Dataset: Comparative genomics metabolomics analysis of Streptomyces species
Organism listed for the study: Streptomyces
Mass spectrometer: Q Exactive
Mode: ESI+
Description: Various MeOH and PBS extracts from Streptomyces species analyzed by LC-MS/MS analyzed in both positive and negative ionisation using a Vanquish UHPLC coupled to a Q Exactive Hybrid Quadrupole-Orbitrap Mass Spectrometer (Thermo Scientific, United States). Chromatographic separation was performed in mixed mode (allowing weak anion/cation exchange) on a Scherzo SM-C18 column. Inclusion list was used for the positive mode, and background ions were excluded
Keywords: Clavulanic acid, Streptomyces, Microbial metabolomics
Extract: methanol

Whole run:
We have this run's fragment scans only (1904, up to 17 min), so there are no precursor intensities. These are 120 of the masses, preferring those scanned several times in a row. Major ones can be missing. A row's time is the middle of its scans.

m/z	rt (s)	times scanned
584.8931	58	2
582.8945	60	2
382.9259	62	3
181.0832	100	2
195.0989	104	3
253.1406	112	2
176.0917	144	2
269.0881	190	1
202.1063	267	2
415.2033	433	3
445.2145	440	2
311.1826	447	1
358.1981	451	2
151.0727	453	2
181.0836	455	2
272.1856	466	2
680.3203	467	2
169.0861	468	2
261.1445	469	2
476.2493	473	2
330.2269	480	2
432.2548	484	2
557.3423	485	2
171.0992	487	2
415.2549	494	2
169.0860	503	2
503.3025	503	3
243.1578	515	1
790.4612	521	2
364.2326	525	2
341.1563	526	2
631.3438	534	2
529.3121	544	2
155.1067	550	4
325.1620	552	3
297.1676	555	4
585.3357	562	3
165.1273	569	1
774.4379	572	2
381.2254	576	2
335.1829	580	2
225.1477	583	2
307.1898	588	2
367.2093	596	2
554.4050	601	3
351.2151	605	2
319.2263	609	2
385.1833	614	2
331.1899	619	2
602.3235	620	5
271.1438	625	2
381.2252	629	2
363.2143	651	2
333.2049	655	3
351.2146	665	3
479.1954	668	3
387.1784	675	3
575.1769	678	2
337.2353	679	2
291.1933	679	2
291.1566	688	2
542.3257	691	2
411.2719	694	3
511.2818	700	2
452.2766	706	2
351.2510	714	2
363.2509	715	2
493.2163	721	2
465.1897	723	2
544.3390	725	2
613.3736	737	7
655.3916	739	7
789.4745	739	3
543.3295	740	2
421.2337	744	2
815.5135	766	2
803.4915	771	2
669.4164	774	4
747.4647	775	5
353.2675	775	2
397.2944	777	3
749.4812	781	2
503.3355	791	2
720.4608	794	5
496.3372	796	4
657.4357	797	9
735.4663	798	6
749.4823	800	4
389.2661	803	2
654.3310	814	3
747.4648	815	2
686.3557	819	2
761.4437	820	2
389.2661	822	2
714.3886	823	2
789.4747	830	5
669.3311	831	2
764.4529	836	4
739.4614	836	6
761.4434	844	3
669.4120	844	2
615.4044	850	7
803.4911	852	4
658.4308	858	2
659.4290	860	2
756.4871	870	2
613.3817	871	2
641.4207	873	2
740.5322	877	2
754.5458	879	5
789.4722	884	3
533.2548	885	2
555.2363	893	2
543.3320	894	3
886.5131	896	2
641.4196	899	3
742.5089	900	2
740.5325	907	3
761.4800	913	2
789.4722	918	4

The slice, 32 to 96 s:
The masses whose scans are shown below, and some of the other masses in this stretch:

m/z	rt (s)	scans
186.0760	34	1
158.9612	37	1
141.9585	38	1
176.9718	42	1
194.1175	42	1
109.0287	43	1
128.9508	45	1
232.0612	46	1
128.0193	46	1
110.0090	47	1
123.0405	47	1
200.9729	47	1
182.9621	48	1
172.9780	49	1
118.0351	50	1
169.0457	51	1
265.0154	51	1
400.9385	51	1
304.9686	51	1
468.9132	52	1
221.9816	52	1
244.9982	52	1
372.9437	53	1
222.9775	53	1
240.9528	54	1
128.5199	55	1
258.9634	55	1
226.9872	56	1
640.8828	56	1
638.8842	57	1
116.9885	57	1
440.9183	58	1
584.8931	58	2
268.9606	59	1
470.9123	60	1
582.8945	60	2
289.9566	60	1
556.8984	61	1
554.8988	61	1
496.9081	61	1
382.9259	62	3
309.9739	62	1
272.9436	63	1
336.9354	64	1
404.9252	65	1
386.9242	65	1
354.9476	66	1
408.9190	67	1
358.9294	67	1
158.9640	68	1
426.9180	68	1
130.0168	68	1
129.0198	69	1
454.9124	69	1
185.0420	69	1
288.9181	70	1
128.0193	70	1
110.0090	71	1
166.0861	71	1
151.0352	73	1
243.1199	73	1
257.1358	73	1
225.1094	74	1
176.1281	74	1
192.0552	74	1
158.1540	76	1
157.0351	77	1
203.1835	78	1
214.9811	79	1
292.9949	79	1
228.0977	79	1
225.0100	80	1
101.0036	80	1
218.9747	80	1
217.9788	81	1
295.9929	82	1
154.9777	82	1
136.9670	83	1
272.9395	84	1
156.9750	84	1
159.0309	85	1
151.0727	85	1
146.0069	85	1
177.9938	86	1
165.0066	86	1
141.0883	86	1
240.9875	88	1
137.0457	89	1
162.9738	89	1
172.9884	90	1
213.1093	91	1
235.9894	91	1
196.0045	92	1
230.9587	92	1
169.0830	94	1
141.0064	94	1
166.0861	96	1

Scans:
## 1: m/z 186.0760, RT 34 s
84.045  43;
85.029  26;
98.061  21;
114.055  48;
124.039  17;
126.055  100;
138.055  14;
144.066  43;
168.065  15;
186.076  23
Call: Ion formula C8H12NO4+; adduct and structure open.
Assigned peaks: m/z 186.076 C8H12NO4+ precursor | m/z 168.065 C8H10NO3+ | m/z 144.066 C6H10NO3+ | m/z 138.055 C7H8NO2+ | m/z 126.055 C6H8NO2+ | m/z 124.039 C6H6NO2+ | m/z 114.055 C5H8NO2+ | m/z 98.061 C5H8NO+ | m/z 85.029 C4H5O2+ | m/z 84.045 C4H6NO+

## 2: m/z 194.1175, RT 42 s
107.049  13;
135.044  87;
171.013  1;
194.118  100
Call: Ion formula C11H16NO2+; adduct and structure open.
Assigned peaks: m/z 194.118 C11H16NO2+ precursor | m/z 135.044 C8H7O2+ | m/z 107.049 C7H7O+

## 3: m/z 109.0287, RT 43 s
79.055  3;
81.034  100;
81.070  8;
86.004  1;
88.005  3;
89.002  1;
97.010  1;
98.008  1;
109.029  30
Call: Ion formula C6H5O2+; adduct and structure open.
Structure candidates, most likely first: 1,4-benzoquinone, O=C1C=CC(=O)C=C1 as [M+H]+, p=23% | 1,2-Benzoquinone, O=C1C=CC=CC1=O as [M+H]+, p=15% | 5-Hydroxymethyl-2-furancarboxaldehyde, O=Cc1ccc(CO)o1 as [M+H-H2O]+, p=14% | Pyrogallol, Oc1cccc(O)c1O as [M+H-H2O]+, p=4% | Hydroxyquinol, Oc1ccc(O)c(O)c1 as [M+H-H2O]+, p=3% | none of these, p=41%
Assigned peaks: m/z 109.029 C6H5O2+ precursor | m/z 81.034 C5H5O+

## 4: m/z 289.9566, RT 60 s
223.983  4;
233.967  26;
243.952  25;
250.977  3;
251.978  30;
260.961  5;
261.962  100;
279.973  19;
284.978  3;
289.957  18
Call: Reads as inorganic or metal-containing ion.

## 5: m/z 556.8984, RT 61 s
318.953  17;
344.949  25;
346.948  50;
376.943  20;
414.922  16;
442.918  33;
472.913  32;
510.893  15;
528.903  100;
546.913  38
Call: Reads as inorganic or metal-containing ion.

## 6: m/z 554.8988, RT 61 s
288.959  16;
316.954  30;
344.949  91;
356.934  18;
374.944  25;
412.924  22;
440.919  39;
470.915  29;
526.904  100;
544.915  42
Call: Reads as inorganic or metal-containing ion.

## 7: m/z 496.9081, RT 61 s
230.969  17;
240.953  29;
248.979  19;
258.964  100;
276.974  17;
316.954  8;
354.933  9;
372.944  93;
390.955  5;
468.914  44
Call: Reads as inorganic or metal-containing ion.

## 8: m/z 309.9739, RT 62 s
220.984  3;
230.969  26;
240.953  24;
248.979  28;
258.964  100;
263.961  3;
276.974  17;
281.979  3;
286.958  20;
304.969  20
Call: Reads as inorganic or metal-containing ion.

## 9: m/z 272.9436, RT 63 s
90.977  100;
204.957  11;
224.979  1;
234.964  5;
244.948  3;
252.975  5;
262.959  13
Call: Reads as inorganic or metal-containing ion. This scan alone may not settle the call.

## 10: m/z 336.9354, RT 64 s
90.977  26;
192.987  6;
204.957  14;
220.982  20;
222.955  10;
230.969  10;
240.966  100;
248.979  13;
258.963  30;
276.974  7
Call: Reads as inorganic or metal-containing ion.

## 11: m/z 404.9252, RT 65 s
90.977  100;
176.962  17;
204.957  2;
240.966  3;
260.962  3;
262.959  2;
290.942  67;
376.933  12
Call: Reads as inorganic or metal-containing ion.

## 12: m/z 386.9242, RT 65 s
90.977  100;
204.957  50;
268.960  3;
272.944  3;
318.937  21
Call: Reads as inorganic or metal-containing ion.

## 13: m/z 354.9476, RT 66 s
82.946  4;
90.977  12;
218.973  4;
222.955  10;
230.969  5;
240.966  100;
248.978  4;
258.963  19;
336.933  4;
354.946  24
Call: Reads as inorganic or metal-containing ion.

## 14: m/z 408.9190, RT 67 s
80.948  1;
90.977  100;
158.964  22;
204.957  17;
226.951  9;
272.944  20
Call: Reads as inorganic or metal-containing ion.

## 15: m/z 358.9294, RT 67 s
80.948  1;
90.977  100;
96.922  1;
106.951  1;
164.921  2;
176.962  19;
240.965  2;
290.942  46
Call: Reads as inorganic or metal-containing ion.

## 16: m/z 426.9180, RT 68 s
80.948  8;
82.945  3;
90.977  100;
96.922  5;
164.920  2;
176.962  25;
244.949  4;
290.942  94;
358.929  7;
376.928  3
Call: Reads as inorganic or metal-containing ion.

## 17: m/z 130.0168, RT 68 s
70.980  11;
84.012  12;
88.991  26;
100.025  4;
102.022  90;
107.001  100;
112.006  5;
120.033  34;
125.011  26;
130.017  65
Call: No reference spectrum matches. Formula: undetermined. Neutral losses: CO to 102.022, CH2O2 to 84.012.

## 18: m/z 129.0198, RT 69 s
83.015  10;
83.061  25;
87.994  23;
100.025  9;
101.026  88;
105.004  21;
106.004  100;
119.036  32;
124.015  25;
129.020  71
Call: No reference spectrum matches. Formula: undetermined. Neutral losses: CO to 101.026, CH2O2 to 83.015.

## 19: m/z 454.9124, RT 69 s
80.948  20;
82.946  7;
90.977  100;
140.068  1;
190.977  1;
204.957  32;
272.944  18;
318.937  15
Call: Reads as inorganic or metal-containing ion.

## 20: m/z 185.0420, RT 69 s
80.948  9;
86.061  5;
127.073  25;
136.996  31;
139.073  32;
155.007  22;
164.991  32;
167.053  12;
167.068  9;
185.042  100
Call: Ion formula probably C12H9S+.

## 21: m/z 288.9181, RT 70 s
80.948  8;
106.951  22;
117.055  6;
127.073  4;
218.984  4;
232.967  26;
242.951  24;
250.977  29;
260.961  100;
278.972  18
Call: Reads as inorganic or metal-containing ion.

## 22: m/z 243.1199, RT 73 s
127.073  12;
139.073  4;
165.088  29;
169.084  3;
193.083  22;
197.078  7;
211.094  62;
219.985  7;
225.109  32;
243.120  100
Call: Best formula C8H14N6O3 as [M+H]+; not identified further.
Assigned peaks: m/z 243.120 C8H15N6O3+ precursor | m/z 225.109 C8H13N6O2+ | m/z 211.094 C7H11N6O2+ | m/z 197.078 C6H9N6O2+ | m/z 193.083 C7H9N6O+ | m/z 165.088 C6H9N6+

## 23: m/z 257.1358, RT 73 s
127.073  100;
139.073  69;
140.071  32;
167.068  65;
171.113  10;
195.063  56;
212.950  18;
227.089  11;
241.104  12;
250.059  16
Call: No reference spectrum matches. Formula: undetermined.

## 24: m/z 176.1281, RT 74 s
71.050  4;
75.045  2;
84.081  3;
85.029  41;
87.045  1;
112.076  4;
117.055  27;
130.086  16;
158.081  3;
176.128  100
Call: Ion formula C8H18NO3+; adduct and structure open.
Structure candidates for C8H18NO3 [M]+, most likely first: [(2R)-2-hydroxy-4-methoxy-4-oxobutyl]-trimethylazanium, COC(=O)CC(O)C[N+](C)(C)C, p=10% | (3-carboxy-2-methoxypropyl)-trimethylazanium, COC(CC(=O)O)C[N+](C)(C)C, p=3% | none of these, p=87%
Assigned peaks: m/z 176.128 C8H18NO3+ precursor | m/z 130.086 C6H12NO2+ | m/z 117.055 C5H9O3+ | m/z 112.076 C6H10NO+ | m/z 85.029 C4H5O2+ | m/z 84.081 C5H10N+ | m/z 75.045 C3H7O2+ | m/z 71.050 C4H7O+

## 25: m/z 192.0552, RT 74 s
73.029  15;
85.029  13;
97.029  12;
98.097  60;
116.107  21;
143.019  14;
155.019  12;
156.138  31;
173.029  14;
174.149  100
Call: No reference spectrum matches. Formula: undetermined. By mass alone: 97.029 C5H5O2+, 85.029 C4H5O2+, 73.029 C3H5O2+.

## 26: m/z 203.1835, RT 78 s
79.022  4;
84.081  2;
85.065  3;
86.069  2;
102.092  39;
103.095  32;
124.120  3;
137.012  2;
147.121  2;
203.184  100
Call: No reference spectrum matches. Formula: undetermined.

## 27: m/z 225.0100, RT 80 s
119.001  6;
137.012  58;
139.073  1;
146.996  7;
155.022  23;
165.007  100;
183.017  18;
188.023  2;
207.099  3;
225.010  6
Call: Ion formula probably C7H10KN2O2S+.
Assigned peaks: m/z 225.010 C7H10KN2O2S+ precursor | m/z 165.007 C5H6KN2O2+ | m/z 155.022 C4H8KN2O2+ | m/z 146.996 C5H4KN2O+ | m/z 137.012 C4H6KN2O+ | m/z 119.001 C4H4KN2+

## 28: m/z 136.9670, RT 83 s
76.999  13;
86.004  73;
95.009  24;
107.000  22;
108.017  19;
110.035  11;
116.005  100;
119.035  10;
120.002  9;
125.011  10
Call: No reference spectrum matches. Formula: undetermined.

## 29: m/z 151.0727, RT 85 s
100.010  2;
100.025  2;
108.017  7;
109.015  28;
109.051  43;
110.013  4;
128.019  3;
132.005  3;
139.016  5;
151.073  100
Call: C5H7N6+; most likely C5H6N6 as [M+H]+. No structure assigned.
Structure candidates for C5H6N6 [M+H]+, most likely first: imidazo[1,2-a][1,3,5]triazine-2,4-diamine, Nc1nc(N)n2ccnc2n1, p=18% | none of these, p=82%
Assigned peaks: m/z 151.073 C5H7N6+ precursor | m/z 109.051 C4H5N4+

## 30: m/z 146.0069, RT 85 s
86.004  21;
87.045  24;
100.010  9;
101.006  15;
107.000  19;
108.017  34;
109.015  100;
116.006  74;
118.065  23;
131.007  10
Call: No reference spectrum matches. Formula: undetermined.

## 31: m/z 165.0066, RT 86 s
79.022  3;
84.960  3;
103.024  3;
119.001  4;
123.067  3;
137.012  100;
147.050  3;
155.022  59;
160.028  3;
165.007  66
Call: Reads as calcium adduct ion (CaC3H9O5+).

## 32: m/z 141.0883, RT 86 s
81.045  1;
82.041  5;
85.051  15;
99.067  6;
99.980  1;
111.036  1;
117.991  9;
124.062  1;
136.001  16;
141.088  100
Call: C4H9N6+; most likely C4H8N6 as [M+H]+. No structure assigned.
Structure candidates for C4H8N6 [M+H]+, most likely first: pyrimidine-2,4,5,6-tetramine, Nc1nc(N)c(N)c(N)n1, p=20% | 2-N-methyl-1,3,5-triazine-2,4,6-triamine, CNc1nc(N)nc(N)n1, p=12% | 6-imino-1-methyl-1,3,5-triazine-2,4-diamine, Cn1c(N)nc(N)nc1=N, p=6% | none of these, p=62%
Assigned peaks: m/z 141.088 C4H9N6+ precursor | m/z 82.041 C3H4N3+

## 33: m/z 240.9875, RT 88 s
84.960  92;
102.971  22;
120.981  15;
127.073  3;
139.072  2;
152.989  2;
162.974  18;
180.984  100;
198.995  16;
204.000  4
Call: Reads as inorganic or metal-containing ion.

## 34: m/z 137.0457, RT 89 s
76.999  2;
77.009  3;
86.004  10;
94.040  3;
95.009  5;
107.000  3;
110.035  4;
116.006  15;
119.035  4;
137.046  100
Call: Ion formula C5H5N4O+; adduct and structure open. This scan alone may not settle the call.

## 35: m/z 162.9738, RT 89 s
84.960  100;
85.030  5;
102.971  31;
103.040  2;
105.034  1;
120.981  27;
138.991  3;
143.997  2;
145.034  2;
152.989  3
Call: Reads as calcium adduct ion (CaC3H7O3S+).

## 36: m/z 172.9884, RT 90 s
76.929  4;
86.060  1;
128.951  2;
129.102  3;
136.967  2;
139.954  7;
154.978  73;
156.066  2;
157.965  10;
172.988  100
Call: Reads as inorganic or metal-containing ion.

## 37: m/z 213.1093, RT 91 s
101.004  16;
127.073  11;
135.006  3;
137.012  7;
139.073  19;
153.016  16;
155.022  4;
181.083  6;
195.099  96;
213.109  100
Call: C7H13N6O2+; most likely C7H12N6O2 as [M+H]+. No structure assigned.
Assigned peaks: m/z 213.109 C7H13N6O2+ precursor | m/z 195.099 C7H11N6O+ | m/z 181.083 C6H9N6O+

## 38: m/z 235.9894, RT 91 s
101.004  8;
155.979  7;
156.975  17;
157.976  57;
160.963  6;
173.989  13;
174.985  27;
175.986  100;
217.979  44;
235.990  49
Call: Reads as inorganic or metal-containing ion.

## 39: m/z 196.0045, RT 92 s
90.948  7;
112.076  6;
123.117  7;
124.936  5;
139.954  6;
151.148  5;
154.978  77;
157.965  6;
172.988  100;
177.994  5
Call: Reads as inorganic or metal-containing ion.

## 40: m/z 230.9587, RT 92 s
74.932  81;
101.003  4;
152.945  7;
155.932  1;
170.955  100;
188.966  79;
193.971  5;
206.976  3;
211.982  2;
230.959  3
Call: Reads as inorganic or metal-containing ion.

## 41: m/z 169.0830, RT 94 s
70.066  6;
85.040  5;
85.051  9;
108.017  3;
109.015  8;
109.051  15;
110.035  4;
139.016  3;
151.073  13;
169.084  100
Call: C5H9N6O+; most likely C5H8N6O as [M+H]+. No structure assigned.
Structure candidates for C5H8N6O [M+H]+, most likely first: 4-(2-methyliminohydrazinyl)-1H-imidazole-5-carboxamide, CN=NNc1nc[nH]c1C(N)=O, p=47% | none of these, p=53%
Assigned peaks: m/z 169.084 C5H9N6O+ precursor | m/z 110.035 C4H4N3O+ | m/z 109.051 C4H5N4+ | m/z 85.040 C3H5N2O+

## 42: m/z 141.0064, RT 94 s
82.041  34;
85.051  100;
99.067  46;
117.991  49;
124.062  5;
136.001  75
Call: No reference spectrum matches. Formula: undetermined.

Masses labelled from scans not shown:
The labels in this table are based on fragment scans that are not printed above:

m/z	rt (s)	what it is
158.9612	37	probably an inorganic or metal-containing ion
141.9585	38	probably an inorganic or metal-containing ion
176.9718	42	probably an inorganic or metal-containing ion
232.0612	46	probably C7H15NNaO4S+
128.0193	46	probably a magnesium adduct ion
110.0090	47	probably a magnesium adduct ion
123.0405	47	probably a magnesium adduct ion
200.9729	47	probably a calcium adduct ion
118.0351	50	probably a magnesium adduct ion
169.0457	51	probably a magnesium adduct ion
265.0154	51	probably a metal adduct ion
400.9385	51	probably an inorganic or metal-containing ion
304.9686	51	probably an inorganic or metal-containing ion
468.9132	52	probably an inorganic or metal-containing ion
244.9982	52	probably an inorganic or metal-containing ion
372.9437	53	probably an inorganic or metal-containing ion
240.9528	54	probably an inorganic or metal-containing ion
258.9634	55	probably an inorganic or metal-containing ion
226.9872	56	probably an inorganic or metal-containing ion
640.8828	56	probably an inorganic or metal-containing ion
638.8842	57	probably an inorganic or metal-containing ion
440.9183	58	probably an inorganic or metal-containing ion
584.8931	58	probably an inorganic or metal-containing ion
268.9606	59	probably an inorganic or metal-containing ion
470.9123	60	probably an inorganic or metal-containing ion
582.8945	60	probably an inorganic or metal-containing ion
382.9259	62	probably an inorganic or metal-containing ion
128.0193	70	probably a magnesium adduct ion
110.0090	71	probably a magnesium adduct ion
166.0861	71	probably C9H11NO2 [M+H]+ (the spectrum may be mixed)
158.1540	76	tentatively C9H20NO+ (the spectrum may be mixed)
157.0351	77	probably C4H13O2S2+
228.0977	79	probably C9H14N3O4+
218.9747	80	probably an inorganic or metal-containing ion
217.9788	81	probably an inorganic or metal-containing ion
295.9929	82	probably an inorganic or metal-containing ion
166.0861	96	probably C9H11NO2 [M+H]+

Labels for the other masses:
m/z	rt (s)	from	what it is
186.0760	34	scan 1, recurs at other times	C8H12NO4+ (perhaps background, or a peak's tail)
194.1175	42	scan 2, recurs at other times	C11H16NO2+ (perhaps background, or a peak's tail)
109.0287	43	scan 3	C6H5O2+
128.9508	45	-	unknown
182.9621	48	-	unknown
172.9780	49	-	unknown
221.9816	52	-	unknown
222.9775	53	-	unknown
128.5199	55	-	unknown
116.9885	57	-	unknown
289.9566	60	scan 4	probably an inorganic or metal-containing ion
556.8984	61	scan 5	probably an inorganic or metal-containing ion
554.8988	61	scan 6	probably an inorganic or metal-containing ion
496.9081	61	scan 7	probably an inorganic or metal-containing ion
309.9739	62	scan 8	probably an inorganic or metal-containing ion
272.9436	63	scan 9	probably an inorganic or metal-containing ion
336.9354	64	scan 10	probably an inorganic or metal-containing ion
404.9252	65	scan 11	probably an inorganic or metal-containing ion
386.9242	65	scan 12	probably an inorganic or metal-containing ion
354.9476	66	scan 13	probably an inorganic or metal-containing ion
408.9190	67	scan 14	probably an inorganic or metal-containing ion
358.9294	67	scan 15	probably an inorganic or metal-containing ion
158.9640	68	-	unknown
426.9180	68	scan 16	probably an inorganic or metal-containing ion
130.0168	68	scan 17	unknown
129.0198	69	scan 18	unknown
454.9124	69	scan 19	probably an inorganic or metal-containing ion
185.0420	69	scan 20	tentatively C12H9S+
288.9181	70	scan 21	probably an inorganic or metal-containing ion
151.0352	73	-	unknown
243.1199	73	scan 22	probably C8H14N6O3 [M+H]+
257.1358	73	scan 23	unknown
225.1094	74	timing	probably [M+H-H2O]+ of the molecule that gives 243.1199 (C8H14N6O3)
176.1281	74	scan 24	C8H18NO3+
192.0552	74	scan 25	unknown
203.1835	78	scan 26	unknown
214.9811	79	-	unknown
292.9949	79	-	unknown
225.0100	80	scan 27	tentatively C7H10KN2O2S+
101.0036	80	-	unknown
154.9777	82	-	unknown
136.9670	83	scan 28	unknown
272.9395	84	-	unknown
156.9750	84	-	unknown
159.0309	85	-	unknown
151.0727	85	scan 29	probably C5H6N6 [M+H]+
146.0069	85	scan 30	unknown
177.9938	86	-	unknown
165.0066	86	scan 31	probably a calcium adduct ion
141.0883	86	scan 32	probably C4H8N6 [M+H]+
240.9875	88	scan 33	probably an inorganic or metal-containing ion
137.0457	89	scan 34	probably C5H5N4O+
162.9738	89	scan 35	probably a calcium adduct ion
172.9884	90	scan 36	probably an inorganic or metal-containing ion
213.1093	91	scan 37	probably C7H12N6O2 [M+H]+
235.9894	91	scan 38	probably an inorganic or metal-containing ion
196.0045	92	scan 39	probably an inorganic or metal-containing ion
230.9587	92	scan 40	probably an inorganic or metal-containing ion
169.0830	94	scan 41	probably C5H8N6O [M+H]+
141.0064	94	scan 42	unknown

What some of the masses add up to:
- At 73 s, 2 masses probably come from one molecule, C8H14N6O3: 243.1199 [M+H]+ and 225.1094 [M+H-H2O]+.